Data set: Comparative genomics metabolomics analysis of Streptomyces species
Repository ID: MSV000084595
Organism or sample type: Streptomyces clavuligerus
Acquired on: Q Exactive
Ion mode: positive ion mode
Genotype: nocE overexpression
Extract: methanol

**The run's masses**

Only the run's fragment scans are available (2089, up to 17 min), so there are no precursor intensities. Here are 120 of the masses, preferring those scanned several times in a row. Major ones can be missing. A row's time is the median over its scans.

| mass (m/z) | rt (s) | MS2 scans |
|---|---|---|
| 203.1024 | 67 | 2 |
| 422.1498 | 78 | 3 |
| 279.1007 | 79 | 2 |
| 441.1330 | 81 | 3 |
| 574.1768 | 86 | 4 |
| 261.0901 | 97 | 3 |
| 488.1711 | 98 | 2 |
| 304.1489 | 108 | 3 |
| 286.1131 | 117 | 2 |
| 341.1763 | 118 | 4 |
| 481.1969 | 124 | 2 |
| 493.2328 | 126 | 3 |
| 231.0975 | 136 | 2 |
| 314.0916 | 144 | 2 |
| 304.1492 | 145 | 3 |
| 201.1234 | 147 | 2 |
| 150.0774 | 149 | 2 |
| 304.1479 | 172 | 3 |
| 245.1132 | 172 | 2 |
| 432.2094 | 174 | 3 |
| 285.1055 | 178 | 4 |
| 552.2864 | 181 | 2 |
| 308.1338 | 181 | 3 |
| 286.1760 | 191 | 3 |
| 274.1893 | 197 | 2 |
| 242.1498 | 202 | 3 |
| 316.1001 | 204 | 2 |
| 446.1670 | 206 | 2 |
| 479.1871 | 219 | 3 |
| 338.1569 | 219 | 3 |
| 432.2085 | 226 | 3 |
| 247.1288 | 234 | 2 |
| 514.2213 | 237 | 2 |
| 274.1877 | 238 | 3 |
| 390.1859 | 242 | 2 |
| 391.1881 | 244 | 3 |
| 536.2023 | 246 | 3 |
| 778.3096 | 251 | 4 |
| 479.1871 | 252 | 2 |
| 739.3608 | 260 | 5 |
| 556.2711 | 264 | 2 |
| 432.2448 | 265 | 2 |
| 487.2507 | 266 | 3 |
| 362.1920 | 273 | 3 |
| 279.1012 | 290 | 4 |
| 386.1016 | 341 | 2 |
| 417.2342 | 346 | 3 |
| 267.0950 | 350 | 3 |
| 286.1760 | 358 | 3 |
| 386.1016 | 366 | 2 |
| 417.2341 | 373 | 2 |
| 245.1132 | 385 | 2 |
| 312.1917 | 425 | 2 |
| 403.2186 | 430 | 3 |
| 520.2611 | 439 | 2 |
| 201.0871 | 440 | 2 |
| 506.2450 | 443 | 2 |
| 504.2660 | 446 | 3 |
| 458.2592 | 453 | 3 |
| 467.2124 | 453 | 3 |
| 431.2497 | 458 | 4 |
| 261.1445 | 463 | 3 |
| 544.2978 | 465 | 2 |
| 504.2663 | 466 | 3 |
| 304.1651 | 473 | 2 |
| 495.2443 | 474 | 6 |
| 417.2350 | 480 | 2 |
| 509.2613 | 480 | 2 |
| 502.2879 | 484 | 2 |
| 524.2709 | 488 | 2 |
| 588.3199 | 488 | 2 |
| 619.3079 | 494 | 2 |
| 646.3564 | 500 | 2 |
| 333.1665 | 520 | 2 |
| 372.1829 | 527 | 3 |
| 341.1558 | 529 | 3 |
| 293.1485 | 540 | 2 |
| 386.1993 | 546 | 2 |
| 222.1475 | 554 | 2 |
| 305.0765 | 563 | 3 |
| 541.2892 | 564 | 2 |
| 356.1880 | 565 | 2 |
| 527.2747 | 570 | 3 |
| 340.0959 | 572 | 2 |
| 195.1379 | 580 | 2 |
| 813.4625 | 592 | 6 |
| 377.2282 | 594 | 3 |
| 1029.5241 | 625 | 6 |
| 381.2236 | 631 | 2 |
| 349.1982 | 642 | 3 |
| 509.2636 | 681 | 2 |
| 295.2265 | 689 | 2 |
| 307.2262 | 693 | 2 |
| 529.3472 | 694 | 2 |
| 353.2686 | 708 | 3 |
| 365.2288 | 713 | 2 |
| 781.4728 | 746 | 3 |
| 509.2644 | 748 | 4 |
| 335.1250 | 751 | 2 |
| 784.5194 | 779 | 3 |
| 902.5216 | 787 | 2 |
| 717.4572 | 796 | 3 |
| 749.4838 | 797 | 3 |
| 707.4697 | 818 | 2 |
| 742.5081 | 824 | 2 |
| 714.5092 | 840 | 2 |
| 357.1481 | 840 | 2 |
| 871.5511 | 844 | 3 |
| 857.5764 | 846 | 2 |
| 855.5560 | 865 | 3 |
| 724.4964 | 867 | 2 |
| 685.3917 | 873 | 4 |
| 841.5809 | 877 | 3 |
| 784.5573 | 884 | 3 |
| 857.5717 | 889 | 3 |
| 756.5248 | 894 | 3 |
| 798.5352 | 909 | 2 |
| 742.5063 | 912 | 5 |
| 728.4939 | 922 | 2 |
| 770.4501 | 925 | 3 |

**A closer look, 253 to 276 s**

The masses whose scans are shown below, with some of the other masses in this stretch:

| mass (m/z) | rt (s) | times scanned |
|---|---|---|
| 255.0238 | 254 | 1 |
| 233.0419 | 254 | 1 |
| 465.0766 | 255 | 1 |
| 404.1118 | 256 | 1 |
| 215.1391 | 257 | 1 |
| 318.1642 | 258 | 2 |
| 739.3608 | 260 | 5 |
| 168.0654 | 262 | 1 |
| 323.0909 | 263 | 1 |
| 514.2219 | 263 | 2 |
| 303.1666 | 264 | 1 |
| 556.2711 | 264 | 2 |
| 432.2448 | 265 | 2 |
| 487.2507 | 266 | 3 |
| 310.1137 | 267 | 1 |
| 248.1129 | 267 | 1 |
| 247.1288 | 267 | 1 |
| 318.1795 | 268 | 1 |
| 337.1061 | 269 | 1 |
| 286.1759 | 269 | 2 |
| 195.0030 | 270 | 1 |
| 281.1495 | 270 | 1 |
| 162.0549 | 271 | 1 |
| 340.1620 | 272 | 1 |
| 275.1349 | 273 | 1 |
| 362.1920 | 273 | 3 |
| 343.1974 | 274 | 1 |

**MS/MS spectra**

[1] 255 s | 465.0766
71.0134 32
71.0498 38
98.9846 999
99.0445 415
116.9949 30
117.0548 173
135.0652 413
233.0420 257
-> The ion is C10H27O16P2+. Confidence 0.99. Likely class: Organic phosphoric acids and derivatives.

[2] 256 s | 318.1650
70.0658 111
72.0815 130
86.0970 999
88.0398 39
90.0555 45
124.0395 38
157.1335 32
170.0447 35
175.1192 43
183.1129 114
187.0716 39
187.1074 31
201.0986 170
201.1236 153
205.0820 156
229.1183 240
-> Likely formula C13H23N3O6 ([M+H]+, ion C13H24N3O6+). A better scan would help confirm this. Confidence 0.81.

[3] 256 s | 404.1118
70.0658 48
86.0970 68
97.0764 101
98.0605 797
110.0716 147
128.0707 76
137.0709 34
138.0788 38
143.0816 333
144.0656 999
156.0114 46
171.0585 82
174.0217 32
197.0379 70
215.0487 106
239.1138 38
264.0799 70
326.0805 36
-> Likely formula C15H21N3O8S ([M+H]+, ion C15H22N3O8S+). Confidence 0.99.
Structure candidates for C15H21N3O8S [M+H]+, most likely first:
- 44% COC1(NC(=O)CCCC(N)C(=O)O)C(=O)N2C(C(=O)O)=C(CO)CSC21
- 56% other

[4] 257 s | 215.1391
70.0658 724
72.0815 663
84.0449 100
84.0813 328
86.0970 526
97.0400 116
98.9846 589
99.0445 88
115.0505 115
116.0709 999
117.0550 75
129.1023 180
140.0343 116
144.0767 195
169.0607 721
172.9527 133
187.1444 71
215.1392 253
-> Precursor loses C5H7NO3 to 86.0970. Likely formula C10H18N2O3 ([M+H]+, ion C10H19N2O3+). Confidence 0.83. Likely class: Carboxylic acids and derivatives.

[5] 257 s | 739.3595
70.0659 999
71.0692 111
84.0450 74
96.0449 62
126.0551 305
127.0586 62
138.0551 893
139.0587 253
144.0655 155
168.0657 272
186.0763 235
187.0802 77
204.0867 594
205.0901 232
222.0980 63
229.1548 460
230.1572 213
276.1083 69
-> Fragments with one fitting formula: 168.0657 C8H10NO3+, 144.0655 C6H10NO3+, 138.0551 C7H8NO2+, 126.0551 C6H8NO2+, 70.0659 C4H8N+. Possible markers: 70.0659 (proline immonium).

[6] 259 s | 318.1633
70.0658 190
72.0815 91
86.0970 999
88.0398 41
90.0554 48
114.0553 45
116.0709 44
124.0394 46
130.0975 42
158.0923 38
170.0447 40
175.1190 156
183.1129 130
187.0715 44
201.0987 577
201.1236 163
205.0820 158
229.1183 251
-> Fragments with one fitting formula: 86.0970 C5H12N+, 72.0815 C4H10N+, 70.0658 C4H8N+. Possible markers: 86.0970 (leucine or isoleucine immonium), 70.0658 (proline immonium).

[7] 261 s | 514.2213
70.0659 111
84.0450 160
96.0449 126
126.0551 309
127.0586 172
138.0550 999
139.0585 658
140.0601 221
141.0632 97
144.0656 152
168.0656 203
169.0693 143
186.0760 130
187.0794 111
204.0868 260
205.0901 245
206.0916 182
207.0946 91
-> Fragments with one fitting formula: 168.0656 C8H10NO3+, 144.0656 C6H10NO3+, 138.0550 C7H8NO2+, 126.0551 C6H8NO2+, 84.0450 C4H6NO+. Possible markers: 84.0450 (glutamate or glutamine fragment).

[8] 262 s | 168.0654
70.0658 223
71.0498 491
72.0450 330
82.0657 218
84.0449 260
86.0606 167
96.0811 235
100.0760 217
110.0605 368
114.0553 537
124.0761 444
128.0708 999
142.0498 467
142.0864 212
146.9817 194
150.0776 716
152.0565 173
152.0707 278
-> The ion is C8H10NO3+. Confidence 0.99.

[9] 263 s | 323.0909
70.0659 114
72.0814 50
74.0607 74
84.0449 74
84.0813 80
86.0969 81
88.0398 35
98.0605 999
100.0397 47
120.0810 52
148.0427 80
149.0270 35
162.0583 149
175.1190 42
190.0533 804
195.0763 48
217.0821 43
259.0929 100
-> Likely formula C11H18N2O7S ([M+H]+, ion C11H19N2O7S+). Confidence 0.88.
Structure candidates for C11H18N2O7S [M+H]+, most likely first:
- 16% CC(=O)NC(CCS(C)=O)C(=O)NC(CC(=O)O)C(=O)O (in silico)
- 84% other

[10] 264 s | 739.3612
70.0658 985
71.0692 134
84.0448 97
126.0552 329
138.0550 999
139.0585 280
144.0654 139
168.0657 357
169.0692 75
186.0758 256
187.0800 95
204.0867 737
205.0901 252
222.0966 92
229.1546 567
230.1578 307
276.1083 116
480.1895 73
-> Fragments with one fitting formula: 168.0657 C8H10NO3+, 144.0654 C6H10NO3+, 138.0550 C7H8NO2+, 126.0552 C6H8NO2+, 70.0658 C4H8N+. Possible markers: 70.0658 (proline immonium).

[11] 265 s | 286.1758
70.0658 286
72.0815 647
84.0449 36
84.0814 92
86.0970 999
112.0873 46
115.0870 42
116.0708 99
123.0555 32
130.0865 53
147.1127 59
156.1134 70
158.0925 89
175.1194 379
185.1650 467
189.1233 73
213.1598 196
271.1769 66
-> Likely formula C13H23N3O4 ([M+H]+, ion C13H24N3O4+). Confidence 0.96.

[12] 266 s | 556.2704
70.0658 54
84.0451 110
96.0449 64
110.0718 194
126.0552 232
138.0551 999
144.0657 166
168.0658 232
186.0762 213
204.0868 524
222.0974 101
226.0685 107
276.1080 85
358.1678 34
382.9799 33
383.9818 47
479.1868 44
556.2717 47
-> Likely formula C22H38N2O13 ([M+NH4]+, ion C22H42N3O13+). Confidence 0.77. Likely class: Organooxygen compounds.

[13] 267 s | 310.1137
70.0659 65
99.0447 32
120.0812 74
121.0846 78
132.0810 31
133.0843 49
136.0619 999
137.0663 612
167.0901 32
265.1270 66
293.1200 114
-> Best ion formula, uncertain: C12H16N5O5+. Confidence 0.68.
Structure candidates for C12H15N5O5 [M+H]+, most likely first:
- 16% CC(=O)OCC1OC(n2cnc3c(N)ncnc32)C(O)C1O
- 4% CC(=O)Nc1ncnc2c1ncn2C1OC(CO)C(O)C1O
- 80% other

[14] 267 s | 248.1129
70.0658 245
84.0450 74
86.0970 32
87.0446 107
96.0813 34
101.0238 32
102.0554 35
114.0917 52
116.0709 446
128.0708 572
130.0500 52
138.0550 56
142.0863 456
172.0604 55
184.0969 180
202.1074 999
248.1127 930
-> Likely formula C10H17NO6 ([M+H]+, ion C10H18NO6+). Confidence 0.99. Likely class: Carboxylic acids and derivatives.

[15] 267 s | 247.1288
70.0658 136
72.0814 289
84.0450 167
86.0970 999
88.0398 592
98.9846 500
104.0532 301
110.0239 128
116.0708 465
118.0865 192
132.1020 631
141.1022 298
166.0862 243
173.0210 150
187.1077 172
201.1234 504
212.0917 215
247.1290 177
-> Level 3: C10H18N2O5 | [M+H]+ | aspartylleucine or isomer | C(C(C)C)C(NC(=O)C(N)CC(=O)O)C(=O)O

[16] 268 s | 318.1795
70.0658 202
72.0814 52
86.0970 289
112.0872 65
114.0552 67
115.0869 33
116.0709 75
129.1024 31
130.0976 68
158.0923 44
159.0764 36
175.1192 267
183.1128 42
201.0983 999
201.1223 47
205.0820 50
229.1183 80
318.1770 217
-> Fragments with one fitting formula: 130.0976 C5H12N3O+, 116.0709 C5H10NO2+, 114.0552 C5H8NO2+, 86.0970 C5H12N+, 70.0658 C4H8N+. Possible markers: 86.0970 (leucine or isoleucine immonium), 70.0658 (proline immonium).

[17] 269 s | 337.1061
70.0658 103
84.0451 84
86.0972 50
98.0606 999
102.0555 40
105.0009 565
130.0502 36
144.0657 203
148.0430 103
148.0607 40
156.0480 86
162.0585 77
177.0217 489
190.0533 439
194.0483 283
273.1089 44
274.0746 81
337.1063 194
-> Likely formula C12H20N2O7S ([M+H]+, ion C12H21N2O7S+). Confidence 0.98. Likely class: Carboxylic acids and derivatives.
Structure candidates for C12H20N2O7S [M+H]+, most likely first:
- 19% NC(CCCC(=O)NC(CSCCC(=O)O)C(=O)O)C(=O)O (in silico)
- 81% other

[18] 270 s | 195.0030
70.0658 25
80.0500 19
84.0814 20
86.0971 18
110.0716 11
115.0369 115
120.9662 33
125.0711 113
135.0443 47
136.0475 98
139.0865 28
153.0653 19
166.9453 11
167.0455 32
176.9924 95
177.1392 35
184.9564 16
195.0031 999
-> Precursor loses H2O to 176.9924, HPO3 to 115.0369.

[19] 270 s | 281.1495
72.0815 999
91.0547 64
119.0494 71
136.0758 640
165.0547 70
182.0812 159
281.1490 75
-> [M+H]+, C14H20N2O4, CC(C)C(N)C(=O)NC(Cc1ccc(O)cc1)C(=O)O, Val-Tyr [level 2] Isomers are not excluded.

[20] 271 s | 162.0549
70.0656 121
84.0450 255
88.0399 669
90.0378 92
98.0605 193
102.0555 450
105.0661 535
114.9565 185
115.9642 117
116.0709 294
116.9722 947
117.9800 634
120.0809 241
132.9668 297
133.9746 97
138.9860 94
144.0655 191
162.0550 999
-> Best ion formula, uncertain: C9H8NO2+. Some main peaks are unassigned, so the spectrum may be mixed.

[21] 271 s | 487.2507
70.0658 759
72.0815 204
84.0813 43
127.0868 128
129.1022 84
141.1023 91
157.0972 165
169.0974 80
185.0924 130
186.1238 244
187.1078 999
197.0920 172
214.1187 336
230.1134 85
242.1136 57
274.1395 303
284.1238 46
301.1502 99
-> Likely formula C20H34N6O8 ([M+H]+, ion C20H35N6O8+). Confidence 0.99.

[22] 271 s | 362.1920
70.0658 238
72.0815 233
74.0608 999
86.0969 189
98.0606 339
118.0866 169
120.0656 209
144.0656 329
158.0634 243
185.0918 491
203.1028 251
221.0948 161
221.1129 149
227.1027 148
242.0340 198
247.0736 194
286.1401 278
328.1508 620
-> Likely formula C15H27N3O7 ([M+H]+, ion C15H28N3O7+). Confidence 0.78.

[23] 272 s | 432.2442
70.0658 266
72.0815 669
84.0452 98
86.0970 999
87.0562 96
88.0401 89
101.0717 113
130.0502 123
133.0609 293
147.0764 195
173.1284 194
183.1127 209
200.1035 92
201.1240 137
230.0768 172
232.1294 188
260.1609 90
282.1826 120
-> Likely formula C18H33N5O7 ([M+H]+, ion C18H34N5O7+). Confidence 0.93.

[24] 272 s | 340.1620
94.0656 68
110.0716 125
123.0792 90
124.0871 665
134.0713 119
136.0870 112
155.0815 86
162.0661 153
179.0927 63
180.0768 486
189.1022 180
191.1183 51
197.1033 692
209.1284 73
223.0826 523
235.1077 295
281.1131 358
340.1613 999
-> Fragments with one fitting formula: 155.0815 C7H11N2O2+, 136.0870 C7H10N3+, 134.0713 C7H8N3+, 124.0871 C6H10N3+, 110.0716 C5H8N3+. Possible markers: 110.0716 (histidine immonium). Formula candidates: C14H22N5O5+ 0.30.

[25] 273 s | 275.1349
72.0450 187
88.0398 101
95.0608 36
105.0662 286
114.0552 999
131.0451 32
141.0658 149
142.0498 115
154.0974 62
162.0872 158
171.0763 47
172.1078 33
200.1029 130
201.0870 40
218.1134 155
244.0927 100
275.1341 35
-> Likely formula C10H18N4O5 ([M+H]+, ion C10H19N4O5+). Confidence 0.99.

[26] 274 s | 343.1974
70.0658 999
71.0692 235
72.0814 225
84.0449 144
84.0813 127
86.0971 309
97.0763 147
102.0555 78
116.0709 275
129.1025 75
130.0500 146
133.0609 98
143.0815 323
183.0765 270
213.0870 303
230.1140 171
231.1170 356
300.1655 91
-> Likely formula C15H26N4O5 ([M+H]+, ion C15H27N4O5+). Confidence 0.97.

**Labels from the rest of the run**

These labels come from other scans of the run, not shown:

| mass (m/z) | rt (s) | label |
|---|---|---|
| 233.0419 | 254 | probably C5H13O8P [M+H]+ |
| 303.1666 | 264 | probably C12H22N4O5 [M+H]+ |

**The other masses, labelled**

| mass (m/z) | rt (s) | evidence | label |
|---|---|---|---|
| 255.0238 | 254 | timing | probably [M+Na]+ of the molecule that gives 233.0419 (C5H13O8P) |
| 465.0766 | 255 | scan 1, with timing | probably [2M+H]+ of the molecule that gives 233.0419 (C5H13O8P) |
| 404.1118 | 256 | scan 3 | probably C15H21N3O8S [M+H]+ |
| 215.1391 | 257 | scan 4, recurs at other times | probably C10H18N2O3 [M+H]+ (perhaps background, or a peak's tail) |
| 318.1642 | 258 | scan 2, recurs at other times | probably C13H23N3O6 [M+H]+ (perhaps background, or a peak's tail) |
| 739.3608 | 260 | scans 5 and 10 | no label |
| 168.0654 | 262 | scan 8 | C8H10NO3+ |
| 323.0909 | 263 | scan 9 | probably C11H18N2O7S [M+H]+ |
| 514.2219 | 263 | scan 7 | no label |
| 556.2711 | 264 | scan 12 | probably C22H38N2O13 [M+NH4]+ |
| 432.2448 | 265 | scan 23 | probably C18H33N5O7 [M+H]+ |
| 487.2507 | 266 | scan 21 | probably C20H34N6O8 [M+H]+ |
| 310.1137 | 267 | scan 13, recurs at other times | tentatively C12H16N5O5+ (perhaps background, or a peak's tail) |
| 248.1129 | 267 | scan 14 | probably C10H17NO6 [M+H]+ |
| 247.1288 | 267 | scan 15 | tentatively aspartylleucine or an isomer, C10H18N2O5 [M+H]+ |
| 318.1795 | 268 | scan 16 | no label |
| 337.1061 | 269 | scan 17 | probably C12H20N2O7S [M+H]+ |
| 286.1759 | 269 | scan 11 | probably C13H23N3O4 [M+H]+ |
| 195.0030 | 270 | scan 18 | no label |
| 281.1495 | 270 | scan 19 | putatively Val-Tyr, C14H20N2O4 [M+H]+ |
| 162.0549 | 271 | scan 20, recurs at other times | tentatively C9H8NO2+ (the spectrum may be mixed) (perhaps background, or a peak's tail) |
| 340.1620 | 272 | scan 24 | no label |
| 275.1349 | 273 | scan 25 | probably C10H18N4O5 [M+H]+ |
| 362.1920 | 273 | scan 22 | probably C15H27N3O7 [M+H]+ |
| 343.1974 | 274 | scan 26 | probably C15H26N4O5 [M+H]+ |

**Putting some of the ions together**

- At 254 s, 3 masses probably come from one molecule, C5H13O8P: 233.0419 [M+H]+, 255.0238 [M+Na]+ and 465.0766 [2M+H]+.